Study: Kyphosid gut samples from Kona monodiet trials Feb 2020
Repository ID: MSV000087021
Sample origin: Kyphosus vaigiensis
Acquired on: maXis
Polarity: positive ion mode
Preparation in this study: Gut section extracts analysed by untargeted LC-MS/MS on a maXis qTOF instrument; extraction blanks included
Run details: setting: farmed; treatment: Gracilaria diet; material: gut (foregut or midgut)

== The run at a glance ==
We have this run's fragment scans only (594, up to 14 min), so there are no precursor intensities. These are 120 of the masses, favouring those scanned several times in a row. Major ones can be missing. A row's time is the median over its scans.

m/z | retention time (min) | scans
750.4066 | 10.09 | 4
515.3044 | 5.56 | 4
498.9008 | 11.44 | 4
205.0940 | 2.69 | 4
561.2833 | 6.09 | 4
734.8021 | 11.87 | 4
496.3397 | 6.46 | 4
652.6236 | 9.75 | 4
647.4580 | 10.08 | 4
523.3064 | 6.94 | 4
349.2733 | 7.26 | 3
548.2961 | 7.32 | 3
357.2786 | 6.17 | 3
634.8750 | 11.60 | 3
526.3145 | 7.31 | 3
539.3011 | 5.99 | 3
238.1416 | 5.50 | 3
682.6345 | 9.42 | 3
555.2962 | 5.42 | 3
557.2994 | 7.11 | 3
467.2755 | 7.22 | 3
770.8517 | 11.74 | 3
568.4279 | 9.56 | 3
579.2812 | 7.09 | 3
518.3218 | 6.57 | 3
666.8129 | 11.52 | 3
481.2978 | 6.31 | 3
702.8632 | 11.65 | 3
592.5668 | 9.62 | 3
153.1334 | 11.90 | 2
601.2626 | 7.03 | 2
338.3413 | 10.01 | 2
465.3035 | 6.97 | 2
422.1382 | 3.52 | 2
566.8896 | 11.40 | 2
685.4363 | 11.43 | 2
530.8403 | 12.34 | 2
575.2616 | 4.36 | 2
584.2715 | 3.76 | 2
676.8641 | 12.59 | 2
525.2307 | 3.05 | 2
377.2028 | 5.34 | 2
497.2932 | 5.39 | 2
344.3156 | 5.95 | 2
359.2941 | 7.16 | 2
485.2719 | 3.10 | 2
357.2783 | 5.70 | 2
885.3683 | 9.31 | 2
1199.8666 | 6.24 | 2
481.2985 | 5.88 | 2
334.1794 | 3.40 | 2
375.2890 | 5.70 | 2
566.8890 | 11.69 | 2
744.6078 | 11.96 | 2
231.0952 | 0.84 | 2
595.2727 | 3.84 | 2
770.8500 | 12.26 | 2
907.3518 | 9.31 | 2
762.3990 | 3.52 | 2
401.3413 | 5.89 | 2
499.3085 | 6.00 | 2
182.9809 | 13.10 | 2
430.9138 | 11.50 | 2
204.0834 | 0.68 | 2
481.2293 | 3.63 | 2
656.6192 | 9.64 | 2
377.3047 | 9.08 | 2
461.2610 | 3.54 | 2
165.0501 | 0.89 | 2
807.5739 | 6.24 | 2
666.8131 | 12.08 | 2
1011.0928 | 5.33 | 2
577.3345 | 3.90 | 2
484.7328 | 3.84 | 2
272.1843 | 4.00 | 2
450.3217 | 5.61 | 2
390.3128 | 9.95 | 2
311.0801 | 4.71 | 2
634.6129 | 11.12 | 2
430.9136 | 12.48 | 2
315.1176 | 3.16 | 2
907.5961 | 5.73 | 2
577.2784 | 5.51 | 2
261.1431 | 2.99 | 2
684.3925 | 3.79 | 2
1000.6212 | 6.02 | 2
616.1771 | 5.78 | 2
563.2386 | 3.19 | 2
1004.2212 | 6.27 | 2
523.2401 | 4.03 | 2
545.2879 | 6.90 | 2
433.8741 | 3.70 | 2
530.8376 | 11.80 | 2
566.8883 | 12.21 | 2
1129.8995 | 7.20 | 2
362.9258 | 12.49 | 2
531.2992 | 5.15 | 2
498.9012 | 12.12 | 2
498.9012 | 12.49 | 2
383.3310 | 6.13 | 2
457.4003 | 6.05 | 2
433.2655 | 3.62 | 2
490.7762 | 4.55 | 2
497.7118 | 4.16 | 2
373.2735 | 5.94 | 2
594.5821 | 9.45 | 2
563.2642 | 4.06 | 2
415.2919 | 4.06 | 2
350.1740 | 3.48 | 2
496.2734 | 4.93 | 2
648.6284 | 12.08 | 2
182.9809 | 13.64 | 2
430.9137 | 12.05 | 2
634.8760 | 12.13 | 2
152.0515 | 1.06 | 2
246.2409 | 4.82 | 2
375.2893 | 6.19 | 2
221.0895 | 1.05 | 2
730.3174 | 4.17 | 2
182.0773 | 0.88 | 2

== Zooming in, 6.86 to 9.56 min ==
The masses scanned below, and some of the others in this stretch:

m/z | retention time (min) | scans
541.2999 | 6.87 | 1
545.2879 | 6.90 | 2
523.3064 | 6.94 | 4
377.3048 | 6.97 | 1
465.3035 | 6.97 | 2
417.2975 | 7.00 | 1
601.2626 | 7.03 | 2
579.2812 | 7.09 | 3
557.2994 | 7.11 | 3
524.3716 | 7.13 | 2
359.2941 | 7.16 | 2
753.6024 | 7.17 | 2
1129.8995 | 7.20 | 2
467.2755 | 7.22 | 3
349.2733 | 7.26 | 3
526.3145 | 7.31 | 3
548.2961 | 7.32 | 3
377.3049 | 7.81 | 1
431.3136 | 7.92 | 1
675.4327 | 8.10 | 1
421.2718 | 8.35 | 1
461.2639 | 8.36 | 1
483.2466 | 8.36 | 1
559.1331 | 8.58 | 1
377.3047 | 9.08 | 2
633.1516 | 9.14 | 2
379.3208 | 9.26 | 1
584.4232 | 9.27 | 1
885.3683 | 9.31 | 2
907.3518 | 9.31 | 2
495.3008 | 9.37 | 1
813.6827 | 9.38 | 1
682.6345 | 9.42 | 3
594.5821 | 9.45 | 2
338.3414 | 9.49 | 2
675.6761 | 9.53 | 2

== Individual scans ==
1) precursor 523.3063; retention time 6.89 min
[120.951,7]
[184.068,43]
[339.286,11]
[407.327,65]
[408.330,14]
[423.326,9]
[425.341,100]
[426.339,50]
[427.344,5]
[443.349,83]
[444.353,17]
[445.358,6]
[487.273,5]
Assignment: Ion C27H48NaO6S+, likely [M+Na]+ of C27H48O6S; structure open. Estimated probability 0.97. Class: Steroids and steroid derivatives.
Ranked candidates for C27H48O6S [M+Na]+:
  CC(C)CCCC(C)C1CCC2C3CC(O)C4(O)CC(OS(=O)(=O)O)CCC4(C)C3CCC12C, p=6%
  CC(C)CCCC(C)C1CCC2C3C(O)CC4CC(OS(=O)(=O)O)CCC4(C)C3CC(O)C12C (in silico), p=4%
  CC(CCC(O)(OS(=O)(=O)O)C(C)C)C1CCC2C3C(O)CC4CCCCC4(C)C3CCC12C, p=3%
  not listed, p=87%
Fragment ions:
  339.286: C19H40NaO3+
  425.341: C27H46NaO2+
  443.349: C27H48NaO3+

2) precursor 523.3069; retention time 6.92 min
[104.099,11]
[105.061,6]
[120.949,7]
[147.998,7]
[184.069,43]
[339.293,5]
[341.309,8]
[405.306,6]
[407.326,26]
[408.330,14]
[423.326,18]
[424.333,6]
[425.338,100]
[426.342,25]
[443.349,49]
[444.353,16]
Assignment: Ion C27H48NaO6S+, likely [M+Na]+ of C27H48O6S; structure open. Estimated probability 0.96. Class: Steroids and steroid derivatives.
Ranked candidates for C27H48O6S [M+Na]+:
  CC(C)CCCC(C)C1CCC2C3CC(O)C4(O)CC(OS(=O)(=O)O)CCC4(C)C3CCC12C, p=6%
  CC(C)CCCC(C)C1CCC2C3C(O)CC4CC(OS(=O)(=O)O)CCC4(C)C3CC(O)C12C (in silico), p=4%
  CC(CCC(O)(OS(=O)(=O)O)C(C)C)C1CCC2C3C(O)CC4CCCCC4(C)C3CCC12C, p=3%
  not listed, p=87%
Fragment ions:
  423.326: C24H48NaO2S+
  425.338: C27H46NaO2+
  443.349: C27H48NaO3+

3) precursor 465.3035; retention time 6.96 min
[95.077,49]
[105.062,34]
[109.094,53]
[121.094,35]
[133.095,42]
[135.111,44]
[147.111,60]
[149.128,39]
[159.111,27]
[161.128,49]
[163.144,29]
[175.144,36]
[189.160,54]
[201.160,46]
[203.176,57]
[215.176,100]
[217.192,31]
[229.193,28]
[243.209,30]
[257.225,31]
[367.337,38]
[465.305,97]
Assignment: Composition C27H45O4S+; not identified further. Much of the strong signal is not assigned to this ion.

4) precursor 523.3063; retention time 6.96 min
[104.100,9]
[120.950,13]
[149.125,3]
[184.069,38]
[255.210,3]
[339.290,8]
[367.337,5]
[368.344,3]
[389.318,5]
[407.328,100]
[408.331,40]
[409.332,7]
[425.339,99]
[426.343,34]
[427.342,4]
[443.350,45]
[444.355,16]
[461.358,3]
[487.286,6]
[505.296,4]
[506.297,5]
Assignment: Ion C27H48NaO6S+, likely [M+Na]+ of C27H48O6S; structure open.

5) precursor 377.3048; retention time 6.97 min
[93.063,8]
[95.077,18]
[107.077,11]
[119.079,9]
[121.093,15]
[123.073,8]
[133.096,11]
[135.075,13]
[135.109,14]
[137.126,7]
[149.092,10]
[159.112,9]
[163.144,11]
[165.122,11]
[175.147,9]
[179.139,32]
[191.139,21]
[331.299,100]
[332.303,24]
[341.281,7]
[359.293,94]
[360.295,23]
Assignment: Ion C24H41O3+, likely [M+H]+ of C24H40O3; structure open. Much of the strong signal is not assigned to this ion.

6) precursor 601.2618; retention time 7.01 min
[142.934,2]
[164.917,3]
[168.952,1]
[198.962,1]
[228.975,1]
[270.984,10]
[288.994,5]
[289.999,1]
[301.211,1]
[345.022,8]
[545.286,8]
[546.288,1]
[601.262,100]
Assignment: Ion formula probably C30H42NaO11+. A better scan would help confirm this. Estimated probability 0.71.
Fragment ions:
  288.994: C11H6NaO8+
  345.022: C14H10NaO9+
  601.262: C30H42NaO11+ precursor

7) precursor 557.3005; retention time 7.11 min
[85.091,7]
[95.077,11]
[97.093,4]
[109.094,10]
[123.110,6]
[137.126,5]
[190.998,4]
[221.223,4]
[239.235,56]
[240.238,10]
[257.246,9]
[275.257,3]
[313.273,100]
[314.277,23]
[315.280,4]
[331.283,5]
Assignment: A weak lead: SQMG 16:0, C25H48O11S, [M+H]+. A better scan would help confirm this. Estimated probability 0.58.
Fragment ions:
  257.246: C16H33O2+
  313.273: C19H37O3+
  331.283: C19H39O4+

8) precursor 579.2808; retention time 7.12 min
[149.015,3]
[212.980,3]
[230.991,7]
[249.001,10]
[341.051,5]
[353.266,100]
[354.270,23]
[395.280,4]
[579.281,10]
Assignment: Appears at about the same time as scan 7, and together they fit one molecule, C25H48O11S, as [M+H]+ there and [M+Na]+ here. Likely the lipid SQMG 16:0 (C25H48O11S, [M+Na]+). Estimated probability 0.75.
Fragment ions:
  341.051: C9H18NaO10S+
  353.266: C19H38NaO4+
  579.281: C25H48NaO11S+ precursor

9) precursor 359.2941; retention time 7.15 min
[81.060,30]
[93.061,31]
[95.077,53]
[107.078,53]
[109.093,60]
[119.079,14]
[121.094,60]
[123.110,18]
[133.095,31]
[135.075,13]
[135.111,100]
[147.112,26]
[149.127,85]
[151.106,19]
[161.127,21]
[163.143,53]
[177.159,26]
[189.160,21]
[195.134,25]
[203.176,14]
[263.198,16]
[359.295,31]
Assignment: Composition C24H39O2+; not identified further. Much of the strong signal is not assigned to this ion.

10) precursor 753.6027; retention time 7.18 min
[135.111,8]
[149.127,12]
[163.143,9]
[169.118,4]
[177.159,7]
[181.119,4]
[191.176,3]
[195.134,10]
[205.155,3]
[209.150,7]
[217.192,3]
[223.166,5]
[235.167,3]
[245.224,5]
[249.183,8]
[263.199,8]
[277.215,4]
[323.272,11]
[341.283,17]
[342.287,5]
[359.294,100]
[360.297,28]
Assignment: [2M+H]+ of Lithocholic acid (C24H40O3); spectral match. CC(CCC(=O)O)C1CCC2C3CCC4CC(O)CCC4(C)C3CCC12C.
Fragment ions:
  277.215: C18H29O2+
  323.272: C24H35+
  341.283: C24H37O+
  359.294: C24H39O2+

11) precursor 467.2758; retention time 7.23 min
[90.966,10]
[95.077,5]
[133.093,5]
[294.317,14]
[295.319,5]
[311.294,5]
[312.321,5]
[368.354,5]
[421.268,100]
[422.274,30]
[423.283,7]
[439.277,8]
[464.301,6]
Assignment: Composition C22H44O8P+; not identified further. A better scan would help confirm this.

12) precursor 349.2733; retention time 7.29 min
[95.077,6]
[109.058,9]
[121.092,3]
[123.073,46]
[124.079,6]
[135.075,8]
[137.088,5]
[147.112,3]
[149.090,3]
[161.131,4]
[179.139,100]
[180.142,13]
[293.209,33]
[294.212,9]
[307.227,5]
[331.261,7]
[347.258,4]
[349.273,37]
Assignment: Composition C22H37O3+; not identified further. A better scan would help confirm this. Much of the strong signal is not assigned to this ion.

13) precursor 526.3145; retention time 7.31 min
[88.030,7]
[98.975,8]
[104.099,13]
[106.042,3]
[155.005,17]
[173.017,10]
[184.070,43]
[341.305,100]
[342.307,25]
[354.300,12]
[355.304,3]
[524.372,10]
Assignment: A weak lead: LPS 18:0, C24H48NO9P, [M+H]+. A better scan would help confirm this. Estimated probability 0.51.
Fragment ions:
  341.305: C21H41O3+
  354.300: C21H40NO3+

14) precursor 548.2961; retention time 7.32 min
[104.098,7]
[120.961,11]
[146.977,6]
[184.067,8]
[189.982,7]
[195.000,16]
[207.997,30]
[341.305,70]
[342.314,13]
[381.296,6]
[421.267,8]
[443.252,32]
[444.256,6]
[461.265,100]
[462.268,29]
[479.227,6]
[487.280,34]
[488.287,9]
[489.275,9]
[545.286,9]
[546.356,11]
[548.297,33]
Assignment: Appears at about the same time as scan 13, and together they fit one molecule, C24H48NO9P, as [M+H]+ there and [M+Na]+ here. A weak lead: LPS 18:0, C24H48NO9P, [M+Na]+. Estimated probability 0.58.
Fragment ions:
  341.305: C21H41O3+
  342.314: C22H41NNa+
  381.296: C21H42NaO4+
  443.252: C21H41NaO6P+
  487.280: C23H45NaO7P+
  548.297: C24H48NNaO9P+ precursor

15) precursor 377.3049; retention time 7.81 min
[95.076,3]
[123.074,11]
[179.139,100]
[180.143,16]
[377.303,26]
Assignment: Ion formula probably C24H41O3+. A better scan would help confirm this. Much of the strong signal is not assigned to this ion.

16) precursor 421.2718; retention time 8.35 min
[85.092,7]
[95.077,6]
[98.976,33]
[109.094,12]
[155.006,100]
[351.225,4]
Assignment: Ion formula probably C21H42O6P+. A better scan would help confirm this.

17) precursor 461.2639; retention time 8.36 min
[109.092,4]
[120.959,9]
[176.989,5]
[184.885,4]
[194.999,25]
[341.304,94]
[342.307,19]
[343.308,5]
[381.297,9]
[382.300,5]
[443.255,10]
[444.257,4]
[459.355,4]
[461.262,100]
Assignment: Composition C21H43NaO7P+; not identified further.

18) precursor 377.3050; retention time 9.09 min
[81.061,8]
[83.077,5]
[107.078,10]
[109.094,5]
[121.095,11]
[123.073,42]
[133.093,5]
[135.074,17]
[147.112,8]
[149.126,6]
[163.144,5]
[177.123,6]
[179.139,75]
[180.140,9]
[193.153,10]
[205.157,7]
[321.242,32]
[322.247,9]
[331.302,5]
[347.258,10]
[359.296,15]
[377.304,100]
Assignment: Ion formula probably C24H41O3+. A better scan would help confirm this. Much of the strong signal is not assigned to this ion.

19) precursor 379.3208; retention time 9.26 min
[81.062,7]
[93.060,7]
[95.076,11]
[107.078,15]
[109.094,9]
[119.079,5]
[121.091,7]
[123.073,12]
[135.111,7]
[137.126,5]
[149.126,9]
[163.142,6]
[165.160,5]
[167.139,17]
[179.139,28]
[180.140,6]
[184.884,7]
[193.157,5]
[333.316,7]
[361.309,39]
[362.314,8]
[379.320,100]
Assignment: Composition C24H43O3+; not identified further. A better scan would help confirm this.

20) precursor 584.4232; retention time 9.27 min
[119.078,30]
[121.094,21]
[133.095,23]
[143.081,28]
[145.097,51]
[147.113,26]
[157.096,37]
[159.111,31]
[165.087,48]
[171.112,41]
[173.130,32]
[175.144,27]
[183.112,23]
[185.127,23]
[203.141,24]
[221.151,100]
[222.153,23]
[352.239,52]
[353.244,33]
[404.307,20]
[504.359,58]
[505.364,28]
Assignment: Low-mass fragments fit 147.113 C6H15N2O2+, 145.097 C6H13N2O2+, 143.081 C6H11N2O2+. Formula: undetermined. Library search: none.

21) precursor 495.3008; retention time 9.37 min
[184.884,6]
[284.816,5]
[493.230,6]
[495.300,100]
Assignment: Ion formula probably C33H39N2O2+. A better scan would help confirm this.

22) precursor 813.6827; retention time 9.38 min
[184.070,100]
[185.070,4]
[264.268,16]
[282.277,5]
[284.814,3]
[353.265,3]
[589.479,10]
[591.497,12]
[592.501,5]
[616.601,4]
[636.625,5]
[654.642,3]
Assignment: Composition C47H94N2O6P+; not identified further.

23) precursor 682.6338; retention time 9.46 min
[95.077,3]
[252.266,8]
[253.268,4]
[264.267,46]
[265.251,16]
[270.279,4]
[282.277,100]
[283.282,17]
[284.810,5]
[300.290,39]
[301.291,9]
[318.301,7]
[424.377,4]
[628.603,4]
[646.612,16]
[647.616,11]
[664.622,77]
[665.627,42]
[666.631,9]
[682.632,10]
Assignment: Neutral losses: H2O to 664.622, 2 H2O to 646.612. Formula: undetermined. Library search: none.

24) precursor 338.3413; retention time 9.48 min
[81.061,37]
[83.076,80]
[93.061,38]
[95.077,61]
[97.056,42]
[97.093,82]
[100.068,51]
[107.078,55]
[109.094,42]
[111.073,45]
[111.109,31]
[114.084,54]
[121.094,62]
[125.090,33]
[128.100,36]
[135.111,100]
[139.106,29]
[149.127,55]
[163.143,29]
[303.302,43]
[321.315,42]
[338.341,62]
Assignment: Composition C22H44NO+; not identified further. A better scan would help confirm this. Much of the strong signal is not assigned to this ion.

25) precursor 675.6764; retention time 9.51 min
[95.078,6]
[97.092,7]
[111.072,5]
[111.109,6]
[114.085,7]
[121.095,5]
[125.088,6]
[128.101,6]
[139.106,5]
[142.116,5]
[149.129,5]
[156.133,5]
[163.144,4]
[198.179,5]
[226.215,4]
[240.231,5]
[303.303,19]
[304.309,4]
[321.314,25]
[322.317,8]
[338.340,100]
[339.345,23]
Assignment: Composition C44H87N2O2+; not identified further. A better scan would help confirm this. Estimated probability 0.97.
Fragment ions:
  149.129: C6H17N2O2+
  163.144: C7H19N2O2+
  240.231: C15H30NO+
  303.303: C22H39+
  321.314: C22H41O+
  338.340: C22H44NO+

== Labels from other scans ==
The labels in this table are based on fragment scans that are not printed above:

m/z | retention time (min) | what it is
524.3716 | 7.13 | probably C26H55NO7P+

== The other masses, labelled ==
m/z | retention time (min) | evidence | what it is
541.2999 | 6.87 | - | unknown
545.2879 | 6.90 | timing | probably [M+2Na-H]+ of the molecule that gives 523.3064 (C27H48O6S)
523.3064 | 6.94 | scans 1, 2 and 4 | probably C27H48O6S [M+Na]+
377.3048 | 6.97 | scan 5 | probably C24H40O3 [M+H]+ (the spectrum may be mixed)
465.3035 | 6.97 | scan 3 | probably C27H45O4S+ (the spectrum may be mixed)
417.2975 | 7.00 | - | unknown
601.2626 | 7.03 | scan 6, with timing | tentatively C30H42NaO11+, though it may just be [M+2Na-H]+ of the molecule that gives 579.2812 (likely SQMG 16:0)
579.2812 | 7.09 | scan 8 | likely SQMG 16:0, C25H48O11S [M+Na]+
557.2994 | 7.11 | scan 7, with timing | probably [M+H]+ of the molecule that gives 579.2812 (likely SQMG 16:0)
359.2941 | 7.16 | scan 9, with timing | probably [M+H-H2O]+ of the molecule that gives 753.6024 (putatively Lithocholic acid)
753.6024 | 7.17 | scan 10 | putatively Lithocholic acid, C24H40O3 [2M+H]+
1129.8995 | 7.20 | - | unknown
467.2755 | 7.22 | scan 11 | probably C22H44O8P+
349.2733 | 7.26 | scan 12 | probably C22H37O3+ (the spectrum may be mixed)
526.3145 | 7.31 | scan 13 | tentatively LPS 18:0, C24H48NO9P [M+H]+
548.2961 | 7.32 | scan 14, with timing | probably [M+Na]+ of the molecule that gives 526.3145 (tentatively LPS 18:0)
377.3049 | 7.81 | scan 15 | tentatively C24H41O3+ (the spectrum may be mixed)
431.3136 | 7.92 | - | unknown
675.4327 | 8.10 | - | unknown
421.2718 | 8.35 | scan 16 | tentatively C21H42O6P+
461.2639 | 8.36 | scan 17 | probably C21H43NaO7P+
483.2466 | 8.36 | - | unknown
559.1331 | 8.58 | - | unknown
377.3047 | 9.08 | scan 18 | tentatively C24H41O3+ (the spectrum may be mixed)
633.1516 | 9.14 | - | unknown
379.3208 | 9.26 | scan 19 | probably C24H43O3+
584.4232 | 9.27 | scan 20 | unknown
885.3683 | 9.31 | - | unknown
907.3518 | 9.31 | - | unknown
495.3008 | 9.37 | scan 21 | tentatively C33H39N2O2+
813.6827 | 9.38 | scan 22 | probably C47H94N2O6P+
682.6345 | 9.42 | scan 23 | unknown
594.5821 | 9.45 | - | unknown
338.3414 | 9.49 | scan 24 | probably C22H44NO+ (the spectrum may be mixed)
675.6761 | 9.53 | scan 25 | probably C44H87N2O2+

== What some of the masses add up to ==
- At 6.94 min, 2 masses probably come from one molecule, C27H48O6S: 523.3064 [M+Na]+ and 545.2879 [M+2Na-H]+.
- At 7.09 min, 2 masses probably come from one molecule, likely SQMG 16:0 (C25H48O11S): 579.2812 [M+Na]+ and 557.2994 [M+H]+.
- At 7.17 min, 2 masses probably come from one molecule, putatively Lithocholic acid (C24H40O3): 753.6024 [2M+H]+ and 359.2941 [M+H-H2O]+.
- At 7.31 min, 2 masses probably come from one molecule, tentatively LPS 18:0 (C24H48NO9P): 526.3145 [M+H]+ and 548.2961 [M+Na]+.